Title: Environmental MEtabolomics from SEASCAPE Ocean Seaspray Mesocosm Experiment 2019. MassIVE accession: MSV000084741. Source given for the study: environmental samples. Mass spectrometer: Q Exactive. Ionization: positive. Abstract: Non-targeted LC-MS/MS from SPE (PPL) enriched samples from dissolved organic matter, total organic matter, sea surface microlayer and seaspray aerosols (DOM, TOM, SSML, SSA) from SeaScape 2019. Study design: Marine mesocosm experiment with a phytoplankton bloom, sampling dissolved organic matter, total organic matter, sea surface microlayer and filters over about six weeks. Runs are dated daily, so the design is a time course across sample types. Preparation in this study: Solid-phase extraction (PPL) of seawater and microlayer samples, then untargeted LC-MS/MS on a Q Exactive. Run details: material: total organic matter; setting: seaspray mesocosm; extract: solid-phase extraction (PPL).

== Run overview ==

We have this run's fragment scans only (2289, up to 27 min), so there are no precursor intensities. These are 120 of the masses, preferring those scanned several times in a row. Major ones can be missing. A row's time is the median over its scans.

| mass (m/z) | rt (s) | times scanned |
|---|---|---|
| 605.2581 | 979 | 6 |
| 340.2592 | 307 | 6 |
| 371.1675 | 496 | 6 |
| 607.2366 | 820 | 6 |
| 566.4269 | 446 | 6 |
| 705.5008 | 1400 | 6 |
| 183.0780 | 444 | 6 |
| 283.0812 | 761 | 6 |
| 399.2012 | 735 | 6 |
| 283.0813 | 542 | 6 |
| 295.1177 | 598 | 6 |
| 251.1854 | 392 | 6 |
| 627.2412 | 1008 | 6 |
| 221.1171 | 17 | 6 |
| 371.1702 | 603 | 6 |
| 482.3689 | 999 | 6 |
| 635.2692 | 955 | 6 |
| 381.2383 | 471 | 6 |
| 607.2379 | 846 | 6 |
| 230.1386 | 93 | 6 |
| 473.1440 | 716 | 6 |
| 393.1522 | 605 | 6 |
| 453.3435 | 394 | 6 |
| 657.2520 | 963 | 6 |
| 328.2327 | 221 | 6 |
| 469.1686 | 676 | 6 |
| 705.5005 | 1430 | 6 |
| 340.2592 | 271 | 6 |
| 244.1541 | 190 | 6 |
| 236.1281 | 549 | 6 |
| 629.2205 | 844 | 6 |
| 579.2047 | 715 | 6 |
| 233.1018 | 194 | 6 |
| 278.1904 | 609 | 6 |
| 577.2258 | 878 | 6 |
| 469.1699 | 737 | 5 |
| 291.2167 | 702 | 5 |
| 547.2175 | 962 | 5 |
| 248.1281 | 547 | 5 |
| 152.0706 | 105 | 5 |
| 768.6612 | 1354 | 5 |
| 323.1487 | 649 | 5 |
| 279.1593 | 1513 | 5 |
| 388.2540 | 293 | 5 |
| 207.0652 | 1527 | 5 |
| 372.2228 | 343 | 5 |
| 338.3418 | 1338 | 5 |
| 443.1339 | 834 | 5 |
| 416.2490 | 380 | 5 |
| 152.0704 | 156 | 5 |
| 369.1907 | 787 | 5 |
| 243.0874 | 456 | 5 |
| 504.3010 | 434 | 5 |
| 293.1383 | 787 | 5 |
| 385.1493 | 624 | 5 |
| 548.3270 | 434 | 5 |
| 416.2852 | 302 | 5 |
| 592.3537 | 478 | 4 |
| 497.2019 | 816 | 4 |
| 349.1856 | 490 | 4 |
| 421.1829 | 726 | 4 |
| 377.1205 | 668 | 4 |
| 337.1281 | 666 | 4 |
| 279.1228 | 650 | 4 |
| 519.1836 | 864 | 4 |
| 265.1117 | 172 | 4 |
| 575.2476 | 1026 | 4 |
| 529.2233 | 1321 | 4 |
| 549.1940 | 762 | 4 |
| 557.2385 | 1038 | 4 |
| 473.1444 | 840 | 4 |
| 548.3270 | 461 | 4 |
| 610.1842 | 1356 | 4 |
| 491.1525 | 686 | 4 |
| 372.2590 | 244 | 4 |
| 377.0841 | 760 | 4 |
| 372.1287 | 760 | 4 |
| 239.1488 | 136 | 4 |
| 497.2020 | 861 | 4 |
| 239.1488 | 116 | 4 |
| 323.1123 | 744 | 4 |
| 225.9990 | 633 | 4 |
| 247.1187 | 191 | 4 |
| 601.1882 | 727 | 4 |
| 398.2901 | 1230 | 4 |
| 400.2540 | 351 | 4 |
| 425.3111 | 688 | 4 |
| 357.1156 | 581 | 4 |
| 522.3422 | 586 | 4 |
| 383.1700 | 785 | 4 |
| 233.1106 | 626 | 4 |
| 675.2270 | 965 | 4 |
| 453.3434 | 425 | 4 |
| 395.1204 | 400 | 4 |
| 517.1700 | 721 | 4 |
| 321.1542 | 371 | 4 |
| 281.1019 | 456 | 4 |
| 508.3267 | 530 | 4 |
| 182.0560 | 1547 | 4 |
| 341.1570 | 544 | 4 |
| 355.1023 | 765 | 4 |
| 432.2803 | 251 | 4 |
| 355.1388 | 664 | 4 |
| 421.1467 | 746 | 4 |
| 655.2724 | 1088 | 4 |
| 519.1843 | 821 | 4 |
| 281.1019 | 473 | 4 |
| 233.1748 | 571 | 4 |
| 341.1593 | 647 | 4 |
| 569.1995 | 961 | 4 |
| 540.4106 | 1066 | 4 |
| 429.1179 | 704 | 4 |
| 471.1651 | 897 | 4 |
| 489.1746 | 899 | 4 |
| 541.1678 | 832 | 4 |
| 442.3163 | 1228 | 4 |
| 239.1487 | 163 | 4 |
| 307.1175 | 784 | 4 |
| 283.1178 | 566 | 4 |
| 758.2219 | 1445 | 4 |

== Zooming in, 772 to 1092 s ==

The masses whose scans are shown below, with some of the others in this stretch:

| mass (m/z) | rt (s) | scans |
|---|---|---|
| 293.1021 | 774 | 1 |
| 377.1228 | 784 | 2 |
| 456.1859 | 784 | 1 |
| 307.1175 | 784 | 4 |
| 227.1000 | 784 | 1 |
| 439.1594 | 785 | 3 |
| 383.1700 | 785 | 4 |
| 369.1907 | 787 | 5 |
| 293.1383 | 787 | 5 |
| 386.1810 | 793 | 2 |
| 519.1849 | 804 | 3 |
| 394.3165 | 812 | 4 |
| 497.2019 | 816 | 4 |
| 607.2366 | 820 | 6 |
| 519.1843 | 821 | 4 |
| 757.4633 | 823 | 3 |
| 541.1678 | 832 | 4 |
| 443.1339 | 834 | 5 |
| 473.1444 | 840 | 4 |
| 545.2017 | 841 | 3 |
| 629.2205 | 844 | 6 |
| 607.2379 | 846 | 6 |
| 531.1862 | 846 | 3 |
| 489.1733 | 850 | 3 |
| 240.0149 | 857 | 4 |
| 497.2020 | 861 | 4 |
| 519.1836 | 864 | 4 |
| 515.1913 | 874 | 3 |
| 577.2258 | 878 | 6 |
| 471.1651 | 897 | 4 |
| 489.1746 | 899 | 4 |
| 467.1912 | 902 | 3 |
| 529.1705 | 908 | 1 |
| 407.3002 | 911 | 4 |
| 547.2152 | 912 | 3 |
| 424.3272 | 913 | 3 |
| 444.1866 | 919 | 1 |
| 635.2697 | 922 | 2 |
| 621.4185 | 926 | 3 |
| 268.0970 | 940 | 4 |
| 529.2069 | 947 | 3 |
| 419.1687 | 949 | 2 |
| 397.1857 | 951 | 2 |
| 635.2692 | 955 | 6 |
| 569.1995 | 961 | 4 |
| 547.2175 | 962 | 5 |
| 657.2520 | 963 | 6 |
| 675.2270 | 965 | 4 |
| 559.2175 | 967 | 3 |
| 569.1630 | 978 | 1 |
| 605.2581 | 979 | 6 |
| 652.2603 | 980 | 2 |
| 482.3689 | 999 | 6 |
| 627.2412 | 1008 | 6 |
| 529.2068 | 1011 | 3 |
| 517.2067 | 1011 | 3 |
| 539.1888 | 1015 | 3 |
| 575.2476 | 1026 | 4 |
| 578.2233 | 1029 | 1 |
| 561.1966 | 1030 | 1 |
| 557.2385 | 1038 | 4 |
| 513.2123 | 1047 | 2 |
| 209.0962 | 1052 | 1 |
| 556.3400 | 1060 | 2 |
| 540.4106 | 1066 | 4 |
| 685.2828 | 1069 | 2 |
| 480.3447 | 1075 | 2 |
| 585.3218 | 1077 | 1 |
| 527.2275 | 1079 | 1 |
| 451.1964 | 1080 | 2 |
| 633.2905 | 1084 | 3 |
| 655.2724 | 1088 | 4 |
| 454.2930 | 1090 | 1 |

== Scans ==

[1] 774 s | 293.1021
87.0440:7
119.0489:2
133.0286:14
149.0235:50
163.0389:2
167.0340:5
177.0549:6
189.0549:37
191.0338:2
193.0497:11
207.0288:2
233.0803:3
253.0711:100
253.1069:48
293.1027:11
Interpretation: Ion formula C15H17O6+; adduct and structure open.
Annotated peaks:
  293.1027 = precursor
  253.0711 = C12H13O6+
  193.0497 = C10H9O4+
  189.0549 = C11H9O3+
  177.0549 = C10H9O3+
  167.0340 = C8H7O4+
  149.0235 = C8H5O3+
  133.0286 = C8H5O2+
  87.0440 = C4H7O2+

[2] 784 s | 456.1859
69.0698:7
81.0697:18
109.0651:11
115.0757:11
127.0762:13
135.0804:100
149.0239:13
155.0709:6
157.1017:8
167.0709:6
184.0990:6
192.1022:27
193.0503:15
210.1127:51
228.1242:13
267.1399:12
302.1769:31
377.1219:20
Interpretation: Tentative composition C21H30NO10+. This ion alone may not settle the call.
Annotated peaks:
  377.1219 = C19H21O8+
  210.1127 = C11H16NO3+
  193.0503 = C10H9O4+
  192.1022 = C11H14NO2+
  167.0709 = C9H11O3+
  157.1017 = C12H13+
  155.0709 = C8H11O3+
  149.0239 = C8H5O3+
  135.0804 = C9H11O+
  127.0762 = C7H11O2+
  115.0757 = C6H11O2+
  109.0651 = C7H9O+
  81.0697 = C6H9+
  69.0698 = C5H9+

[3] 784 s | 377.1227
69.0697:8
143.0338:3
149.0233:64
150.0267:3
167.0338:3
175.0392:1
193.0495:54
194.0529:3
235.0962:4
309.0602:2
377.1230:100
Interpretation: Tentative composition C19H21O8+.
Annotated peaks:
  377.1230 = precursor
  235.0962 = C13H15O4+
  193.0495 = C10H9O4+
  167.0338 = C8H7O4+
  149.0233 = C8H5O3+
  143.0338 = C6H7O4+
  69.0697 = C5H9+

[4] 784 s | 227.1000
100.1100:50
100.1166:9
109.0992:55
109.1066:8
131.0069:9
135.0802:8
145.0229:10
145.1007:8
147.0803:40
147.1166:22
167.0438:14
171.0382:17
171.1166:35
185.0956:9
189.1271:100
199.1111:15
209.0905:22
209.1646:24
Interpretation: Neutral losses: H2O to 209.0905, C4H8 to 171.0382. Formula: undetermined. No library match.

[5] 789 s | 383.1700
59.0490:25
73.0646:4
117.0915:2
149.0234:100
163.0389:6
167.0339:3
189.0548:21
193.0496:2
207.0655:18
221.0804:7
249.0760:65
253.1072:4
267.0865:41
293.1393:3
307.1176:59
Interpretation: Ion C19H27O8+, likely [M+H]+ of C19H26O8; structure open. Class: Benzene and substituted derivatives.
Annotated peaks:
  307.1176 = C16H19O6+
  267.0865 = C13H15O6+
  249.0760 = C13H13O5+
  221.0804 = C12H13O4+
  207.0655 = C11H11O4+
  189.0548 = C11H9O3+
  163.0389 = C9H7O3+
  149.0234 = C8H5O3+
  59.0490 = C3H7O+

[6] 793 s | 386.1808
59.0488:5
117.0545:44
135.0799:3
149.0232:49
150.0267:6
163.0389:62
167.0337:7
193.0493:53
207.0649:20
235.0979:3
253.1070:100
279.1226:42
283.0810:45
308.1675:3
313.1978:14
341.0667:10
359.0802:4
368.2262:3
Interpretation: Ion C18H28NO8+, likely [M+NH4]+ of C18H24O8; structure open. Class: Benzene and substituted derivatives.
Annotated peaks:
  283.0810 = C13H15O7+
  279.1226 = C15H19O5+
  253.1070 = C13H17O5+
  207.0649 = C11H11O4+
  193.0493 = C10H9O4+
  167.0337 = C8H7O4+
  163.0389 = C9H7O3+
  149.0232 = C8H5O3+
  117.0545 = C5H9O3+
  59.0488 = C3H7O+

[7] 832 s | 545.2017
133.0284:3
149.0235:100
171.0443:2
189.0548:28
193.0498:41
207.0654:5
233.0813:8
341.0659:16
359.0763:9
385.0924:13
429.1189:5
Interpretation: Ion formula C28H33O11+; adduct and structure open.
Annotated peaks:
  429.1189 = C22H21O9+
  385.0924 = C20H17O8+
  359.0763 = C18H15O8+
  341.0659 = C18H13O7+
  233.0813 = C13H13O4+
  207.0654 = C11H11O4+
  193.0498 = C10H9O4+
  189.0548 = C11H9O3+
  149.0235 = C8H5O3+

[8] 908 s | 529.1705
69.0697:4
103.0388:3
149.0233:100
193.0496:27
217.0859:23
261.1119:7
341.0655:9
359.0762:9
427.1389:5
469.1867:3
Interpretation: Tentative composition C27H29O11+.
Annotated peaks:
  427.1389 = C23H23O8+
  359.0762 = C18H15O8+
  341.0655 = C18H13O7+
  261.1119 = C15H17O4+
  217.0859 = C13H13O3+
  193.0496 = C10H9O4+
  149.0233 = C8H5O3+
  69.0697 = C5H9+

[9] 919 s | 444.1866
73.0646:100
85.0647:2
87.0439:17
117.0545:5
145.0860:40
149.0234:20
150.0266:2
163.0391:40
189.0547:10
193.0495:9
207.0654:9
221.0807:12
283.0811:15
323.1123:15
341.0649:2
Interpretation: Ion C20H30NO10+, likely [M+NH4]+ of C20H26O10; structure open.
Annotated peaks:
  323.1123 = C16H19O7+
  283.0811 = C13H15O7+
  221.0807 = C12H13O4+
  207.0654 = C11H11O4+
  193.0495 = C10H9O4+
  189.0547 = C11H9O3+
  163.0391 = C9H7O3+
  149.0234 = C8H5O3+
  145.0860 = C7H13O3+
  117.0545 = C5H9O3+
  87.0439 = C4H7O2+
  73.0646 = C4H9O+

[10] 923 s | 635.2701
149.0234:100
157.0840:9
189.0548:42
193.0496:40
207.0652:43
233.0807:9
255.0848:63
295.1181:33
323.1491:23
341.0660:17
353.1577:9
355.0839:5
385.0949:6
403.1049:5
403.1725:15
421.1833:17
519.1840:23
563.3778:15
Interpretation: Ion C32H43O13+, likely [M+H]+ of C32H42O13; structure open. This ion alone may not settle the call.
Annotated peaks:
  341.0660 = C18H13O7+
  323.1491 = C17H23O6+
  295.1181 = C15H19O6+
  233.0807 = C13H13O4+
  207.0652 = C11H11O4+
  193.0496 = C10H9O4+
  189.0548 = C11H9O3+
  149.0234 = C8H5O3+

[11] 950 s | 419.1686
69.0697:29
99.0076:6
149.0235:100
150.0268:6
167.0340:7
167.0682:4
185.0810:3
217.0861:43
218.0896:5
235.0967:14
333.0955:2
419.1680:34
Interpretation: Ion formula C20H28NaO8+; adduct and structure open. This ion alone may not settle the call.
Annotated peaks:
  419.1680 = precursor
  235.0967 = C13H15O4+
  217.0861 = C13H13O3+
  167.0340 = C8H7O4+
  149.0235 = C8H5O3+
  99.0076 = C4H3O3+
  69.0697 = C5H9+

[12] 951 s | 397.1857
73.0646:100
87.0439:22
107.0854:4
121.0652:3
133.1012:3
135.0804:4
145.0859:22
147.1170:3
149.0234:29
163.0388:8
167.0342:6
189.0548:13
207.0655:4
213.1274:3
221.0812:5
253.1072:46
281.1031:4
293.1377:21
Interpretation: Ion C20H29O8+, likely [M+H]+ of C20H28O8; structure open.
Annotated peaks:
  293.1377 = C16H21O5+
  253.1072 = C13H17O5+
  221.0812 = C12H13O4+
  189.0548 = C11H9O3+
  167.0342 = C8H7O4+
  163.0388 = C9H7O3+
  149.0234 = C8H5O3+
  145.0859 = C7H13O3+
  107.0854 = C8H11+
  87.0439 = C4H7O2+
  73.0646 = C4H9O+

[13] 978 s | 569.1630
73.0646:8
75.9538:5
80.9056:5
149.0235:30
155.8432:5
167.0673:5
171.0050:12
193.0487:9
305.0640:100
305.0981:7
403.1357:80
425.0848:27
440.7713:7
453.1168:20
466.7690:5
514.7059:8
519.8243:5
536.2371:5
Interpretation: Ion C27H30NaO12+, likely [M+Na]+ of C27H30O12; structure open.
Annotated peaks:
  425.0848 = C20H18NaO9+
  403.1357 = C19H24NaO8+
  305.0640 = C13H14NaO7+
  193.0487 = C10H9O4+
  167.0673 = C7H12NaO3+
  149.0235 = C8H5O3+
  73.0646 = C4H9O+

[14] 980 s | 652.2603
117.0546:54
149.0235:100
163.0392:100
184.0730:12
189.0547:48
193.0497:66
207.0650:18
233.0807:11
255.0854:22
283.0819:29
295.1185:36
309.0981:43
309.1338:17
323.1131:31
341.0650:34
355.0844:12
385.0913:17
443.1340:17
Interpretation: Ion C31H42NO14+, likely [M+NH4]+ of C31H38O14; structure open.
Annotated peaks:
  443.1340 = C23H23O9+
  385.0913 = C20H17O8+
  355.0844 = C22H13NO4+•
  341.0650 = C18H13O7+
  323.1131 = C16H19O7+
  309.1338 = C16H21O6+
  283.0819 = C13H15O7+
  255.0854 = C12H15O6+
  233.0807 = C13H13O4+
  207.0650 = C11H11O4+
  193.0497 = C10H9O4+
  189.0547 = C11H9O3+
  163.0392 = C9H7O3+
  149.0235 = C8H5O3+
  117.0546 = C5H9O3+

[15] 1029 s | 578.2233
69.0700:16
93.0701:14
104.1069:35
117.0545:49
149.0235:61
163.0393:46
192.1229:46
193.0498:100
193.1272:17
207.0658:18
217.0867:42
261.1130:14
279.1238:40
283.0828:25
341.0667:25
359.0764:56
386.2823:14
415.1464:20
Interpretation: Tentative composition C28H36NO12+.
Annotated peaks:
  415.1464 = C18H25NO10+•
  359.0764 = C18H15O8+
  217.0867 = C13H13O3+
  207.0658 = C11H11O4+
  193.0498 = C10H9O4+
  192.1229 = C8H18NO4+
  163.0393 = C9H7O3+
  149.0235 = C8H5O3+
  117.0545 = C5H9O3+
  104.1069 = C5H14NO+
  93.0701 = C7H9+
  69.0700 = C5H9+

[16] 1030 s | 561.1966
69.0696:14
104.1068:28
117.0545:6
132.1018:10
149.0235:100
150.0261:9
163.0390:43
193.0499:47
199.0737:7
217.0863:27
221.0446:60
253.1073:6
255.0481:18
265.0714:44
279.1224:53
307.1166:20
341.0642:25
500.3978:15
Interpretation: Ion C28H33O12+, likely [M+H]+ of C28H32O12; structure open. Class: Carboxylic acids and derivatives.
Annotated peaks:
  307.1166 = C16H19O6+
  279.1224 = C15H19O5+
  265.0714 = C13H13O6+
  253.1073 = C13H17O5+
  221.0446 = C11H9O5+
  217.0863 = C13H13O3+
  193.0499 = C10H9O4+
  163.0390 = C9H7O3+
  149.0235 = C8H5O3+
  117.0545 = C5H9O3+
  69.0696 = C5H9+

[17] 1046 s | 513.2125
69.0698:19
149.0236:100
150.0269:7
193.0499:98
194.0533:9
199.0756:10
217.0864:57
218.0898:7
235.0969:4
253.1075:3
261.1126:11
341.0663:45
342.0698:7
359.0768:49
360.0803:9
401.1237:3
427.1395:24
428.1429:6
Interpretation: Tentative composition C28H33O9+.
Annotated peaks:
  427.1395 = C23H23O8+
  359.0768 = C18H15O8+
  341.0663 = C18H13O7+
  261.1126 = C15H17O4+
  235.0969 = C13H15O4+
  217.0864 = C13H13O3+
  199.0756 = C13H11O2+
  193.0499 = C10H9O4+
  149.0236 = C8H5O3+
  69.0698 = C5H9+

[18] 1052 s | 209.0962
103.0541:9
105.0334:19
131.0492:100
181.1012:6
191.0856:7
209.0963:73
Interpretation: [M+H]+, C15H12O, O=C(C=Cc1ccccc1)c1ccccc1, Chalcone [level 2] Regioisomers cannot be ruled out by MS2.
Annotated peaks:
  209.0963 = precursor
  191.0856 = C15H11+
  181.1012 = C14H13+
  131.0492 = C9H7O+
  105.0334 = C7H5O+ benzoyl
  103.0541 = C8H7+ (*C=Cc1ccccc1)

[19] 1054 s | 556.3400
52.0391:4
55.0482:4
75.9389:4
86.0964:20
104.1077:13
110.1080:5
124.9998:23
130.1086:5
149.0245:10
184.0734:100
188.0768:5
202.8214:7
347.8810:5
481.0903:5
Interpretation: lysophosphatidylcholine; LPC 21:5; C29H50NO7P; [M+H]+.
Annotated peaks:
  184.0734 = C5H15NO4P+
  124.9998 = C2H6O4P+
  104.1077 = C5H14NO+
  86.0964 = C5H12N+

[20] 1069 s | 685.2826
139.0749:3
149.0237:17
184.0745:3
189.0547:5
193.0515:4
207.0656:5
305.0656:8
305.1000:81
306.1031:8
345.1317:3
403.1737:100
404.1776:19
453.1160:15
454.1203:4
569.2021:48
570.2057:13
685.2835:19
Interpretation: Ion C34H46NaO13+, likely [M+Na]+ of C34H46O13; structure open.
Annotated peaks:
  685.2835 = precursor
  453.1160 = C22H22NaO9+
  305.1000 = C14H18NaO6+
  305.0656 = C15H13O7+
  207.0656 = C11H11O4+
  189.0547 = C11H9O3+
  149.0237 = C8H5O3+

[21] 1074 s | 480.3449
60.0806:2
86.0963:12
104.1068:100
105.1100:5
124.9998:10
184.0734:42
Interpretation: Ion formula C24H51NO6P+; adduct and structure open. Class: Glycerophospholipids.
Annotated peaks:
  184.0734 = C5H15NO4P+
  124.9998 = C2H6O4P+
  104.1068 = C5H14NO+
  86.0963 = C5H12N+

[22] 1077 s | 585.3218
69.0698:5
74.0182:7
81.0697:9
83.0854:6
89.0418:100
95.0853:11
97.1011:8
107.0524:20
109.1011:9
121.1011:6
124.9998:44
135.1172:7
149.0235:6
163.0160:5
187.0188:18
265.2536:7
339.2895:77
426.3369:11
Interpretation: Fragments with one fitting formula: 135.1172 C10H15+, 121.1011 C9H13+, 109.1011 C8H13+, 97.1011 C7H13+, 95.0853 C7H11+, 83.0854 C6H11+, 81.0697 C6H9+, 69.0698 C5H9+. Formula candidates: C27H54O9PS+, score 0.15. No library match.

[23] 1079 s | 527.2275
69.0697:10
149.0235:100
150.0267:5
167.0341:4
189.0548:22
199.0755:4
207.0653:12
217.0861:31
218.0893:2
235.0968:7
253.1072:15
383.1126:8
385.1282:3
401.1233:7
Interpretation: Tentative composition C29H35O9+.
Annotated peaks:
  401.1233 = C21H21O8+
  383.1126 = C21H19O7+
  253.1072 = C13H17O5+
  235.0968 = C13H15O4+
  217.0861 = C13H13O3+
  207.0653 = C11H11O4+
  189.0548 = C11H9O3+
  167.0341 = C8H7O4+
  149.0235 = C8H5O3+
  69.0697 = C5H9+

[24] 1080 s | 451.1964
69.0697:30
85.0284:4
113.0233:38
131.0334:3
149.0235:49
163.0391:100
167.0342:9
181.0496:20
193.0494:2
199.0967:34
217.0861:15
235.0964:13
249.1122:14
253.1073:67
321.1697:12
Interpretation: Ion formula C23H31O9+; adduct and structure open. Class: Benzene and substituted derivatives.
Annotated peaks:
  321.1697 = C18H25O5+
  253.1073 = C13H17O5+
  249.1122 = C14H17O4+
  235.0964 = C13H15O4+
  217.0861 = C13H13O3+
  199.0967 = C10H15O4+
  181.0496 = C9H9O4+
  167.0342 = C8H7O4+
  163.0391 = C9H7O3+
  149.0235 = C8H5O3+
  113.0233 = C5H5O3+
  85.0284 = C4H5O2+
  69.0697 = C5H9+

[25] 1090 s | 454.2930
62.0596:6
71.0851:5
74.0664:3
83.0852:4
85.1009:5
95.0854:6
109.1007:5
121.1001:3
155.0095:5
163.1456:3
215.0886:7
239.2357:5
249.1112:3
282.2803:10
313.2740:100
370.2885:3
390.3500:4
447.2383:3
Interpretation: [M+H]+ of LPE 16:0, C21H44NO7P (rule-based lipid annotation). The spectrum gives chain length, not branching or attachment site.
Annotated peaks:
  313.2740 = C19H37O3+
  155.0095 = C3H8O5P+
  109.1007 = C8H13+
  95.0854 = C7H11+
  85.1009 = C6H13+
  83.0852 = C6H11+
  71.0851 = C5H11+
  62.0596 = C2H8NO+

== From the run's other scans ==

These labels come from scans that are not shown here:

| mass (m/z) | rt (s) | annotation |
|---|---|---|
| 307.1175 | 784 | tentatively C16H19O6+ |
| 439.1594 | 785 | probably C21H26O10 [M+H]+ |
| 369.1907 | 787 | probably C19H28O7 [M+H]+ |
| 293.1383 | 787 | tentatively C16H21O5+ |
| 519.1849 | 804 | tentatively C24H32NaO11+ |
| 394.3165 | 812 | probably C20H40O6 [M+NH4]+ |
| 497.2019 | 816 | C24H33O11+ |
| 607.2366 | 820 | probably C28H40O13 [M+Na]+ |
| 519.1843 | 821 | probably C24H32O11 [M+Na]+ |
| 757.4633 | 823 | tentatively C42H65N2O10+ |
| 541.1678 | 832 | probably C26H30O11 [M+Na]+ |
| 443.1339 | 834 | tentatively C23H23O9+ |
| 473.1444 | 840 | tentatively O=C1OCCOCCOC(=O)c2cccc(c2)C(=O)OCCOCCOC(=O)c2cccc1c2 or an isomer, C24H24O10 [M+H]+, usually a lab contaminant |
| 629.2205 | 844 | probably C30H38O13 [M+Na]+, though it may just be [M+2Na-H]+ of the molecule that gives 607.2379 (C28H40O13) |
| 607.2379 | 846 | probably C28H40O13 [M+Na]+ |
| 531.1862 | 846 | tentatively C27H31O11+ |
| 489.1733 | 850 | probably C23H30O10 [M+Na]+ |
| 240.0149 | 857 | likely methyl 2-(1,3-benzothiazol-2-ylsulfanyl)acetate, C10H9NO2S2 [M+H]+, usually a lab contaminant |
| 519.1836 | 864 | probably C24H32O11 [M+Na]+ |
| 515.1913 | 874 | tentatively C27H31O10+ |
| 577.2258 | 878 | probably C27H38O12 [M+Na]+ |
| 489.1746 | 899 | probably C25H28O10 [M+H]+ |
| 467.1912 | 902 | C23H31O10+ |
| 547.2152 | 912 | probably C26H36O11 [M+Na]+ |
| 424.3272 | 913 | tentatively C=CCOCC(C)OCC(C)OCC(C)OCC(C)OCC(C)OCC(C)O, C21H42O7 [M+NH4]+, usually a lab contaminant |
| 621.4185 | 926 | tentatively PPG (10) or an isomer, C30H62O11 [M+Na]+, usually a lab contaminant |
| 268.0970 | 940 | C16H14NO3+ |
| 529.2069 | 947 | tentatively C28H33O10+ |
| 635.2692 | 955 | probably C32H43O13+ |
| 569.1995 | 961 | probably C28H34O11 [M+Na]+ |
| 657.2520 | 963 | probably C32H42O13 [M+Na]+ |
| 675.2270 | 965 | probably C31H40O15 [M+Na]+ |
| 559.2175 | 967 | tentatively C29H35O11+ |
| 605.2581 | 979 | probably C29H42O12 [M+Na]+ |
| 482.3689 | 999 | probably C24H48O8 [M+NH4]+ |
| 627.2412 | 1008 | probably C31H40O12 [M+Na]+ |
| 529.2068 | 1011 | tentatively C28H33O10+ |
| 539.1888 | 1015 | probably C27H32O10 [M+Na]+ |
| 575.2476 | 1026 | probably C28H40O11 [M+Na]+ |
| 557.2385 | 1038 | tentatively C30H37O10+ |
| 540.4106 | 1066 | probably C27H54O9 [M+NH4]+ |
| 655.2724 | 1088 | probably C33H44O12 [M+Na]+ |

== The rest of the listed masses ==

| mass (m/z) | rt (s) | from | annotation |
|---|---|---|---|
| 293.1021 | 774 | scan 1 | C15H17O6+ |
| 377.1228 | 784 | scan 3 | tentatively C19H21O8+ |
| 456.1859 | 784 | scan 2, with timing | probably [M+NH4]+ of the molecule that gives 439.1594 (C21H26O10) |
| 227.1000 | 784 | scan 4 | not assigned |
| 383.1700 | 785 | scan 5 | probably C19H26O8 [M+H]+ |
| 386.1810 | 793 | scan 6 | probably C18H24O8 [M+NH4]+ |
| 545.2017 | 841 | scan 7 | C28H33O11+ |
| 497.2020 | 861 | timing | probably [M+H]+ of the molecule that gives 519.1836 (C24H32O11) |
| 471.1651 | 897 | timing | probably [M+H-H2O]+ of the molecule that gives 489.1746 (C25H28O10) |
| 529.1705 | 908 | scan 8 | tentatively C27H29O11+ |
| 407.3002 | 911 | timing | probably [M+H]+ of the molecule that gives 424.3272 (tentatively C=CCOCC(C)OCC(C)OCC(C)OCC(C)OCC(C)OCC(C)O), usually a lab contaminant |
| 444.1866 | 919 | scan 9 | probably C20H26O10 [M+NH4]+ |
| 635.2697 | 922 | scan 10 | probably C32H42O13 [M+H]+ |
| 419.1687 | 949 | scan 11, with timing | probably [M+Na]+ of the molecule that gives 397.1857 (C20H28O8) |
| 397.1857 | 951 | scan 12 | probably C20H28O8 [M+H]+ |
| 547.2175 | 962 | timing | probably [M+H]+ of the molecule that gives 569.1995 (C28H34O11) |
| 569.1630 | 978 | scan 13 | probably C27H30O12 [M+Na]+ |
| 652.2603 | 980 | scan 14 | probably C31H38O14 [M+NH4]+ |
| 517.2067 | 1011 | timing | probably [M+H]+ of the molecule that gives 539.1888 (C27H32O10) |
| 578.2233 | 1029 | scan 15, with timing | probably [M+NH4]+ of the molecule that gives 561.1966 (C28H32O12) |
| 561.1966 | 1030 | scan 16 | probably C28H32O12 [M+H]+ |
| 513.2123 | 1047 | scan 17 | tentatively C28H33O9+ |
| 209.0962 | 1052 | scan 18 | putatively Chalcone, C15H12O [M+H]+ |
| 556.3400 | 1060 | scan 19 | LPC 21:5, C29H50NO7P [M+H]+ |
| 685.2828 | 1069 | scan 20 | probably C34H46O13 [M+Na]+ |
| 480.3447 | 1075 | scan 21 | C24H51NO6P+ |
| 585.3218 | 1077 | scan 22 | not assigned |
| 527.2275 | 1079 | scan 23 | tentatively C29H35O9+ |
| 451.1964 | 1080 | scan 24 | C23H31O9+ |
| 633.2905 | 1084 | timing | probably [M+H]+ of the molecule that gives 655.2724 (C33H44O12) |
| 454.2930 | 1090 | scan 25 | LPE 16:0, C21H44NO7P [M+H]+ |

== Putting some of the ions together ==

- At 785 s, 2 masses probably come from one molecule, C21H26O10: 439.1594 [M+H]+ and 456.1859 [M+NH4]+.
- At 864 s, 2 masses probably come from one molecule, C24H32O11: 519.1836 [M+Na]+ and 497.2020 [M+H]+.
- At 899 s, 2 masses probably come from one molecule, C25H28O10: 489.1746 [M+H]+ and 471.1651 [M+H-H2O]+.
- At 913 s, 2 masses probably come from one molecule, tentatively C=CCOCC(C)OCC(C)OCC(C)OCC(C)OCC(C)OCC(C)O (C21H42O7), usually a lab contaminant: 424.3272 [M+NH4]+ and 407.3002 [M+H]+.
- At 951 s, 2 masses probably come from one molecule, C20H28O8: 397.1857 [M+H]+ and 419.1687 [M+Na]+.
- At 961 s, 2 masses probably come from one molecule, C28H34O11: 569.1995 [M+Na]+ and 547.2175 [M+H]+.
- At 1015 s, 2 masses probably come from one molecule, C27H32O10: 539.1888 [M+Na]+ and 517.2067 [M+H]+.
- At 1030 s, 2 masses probably come from one molecule, C28H32O12: 561.1966 [M+H]+ and 578.2233 [M+NH4]+.
- At 1088 s, 2 masses probably come from one molecule, C33H44O12: 655.2724 [M+Na]+ and 633.2905 [M+H]+.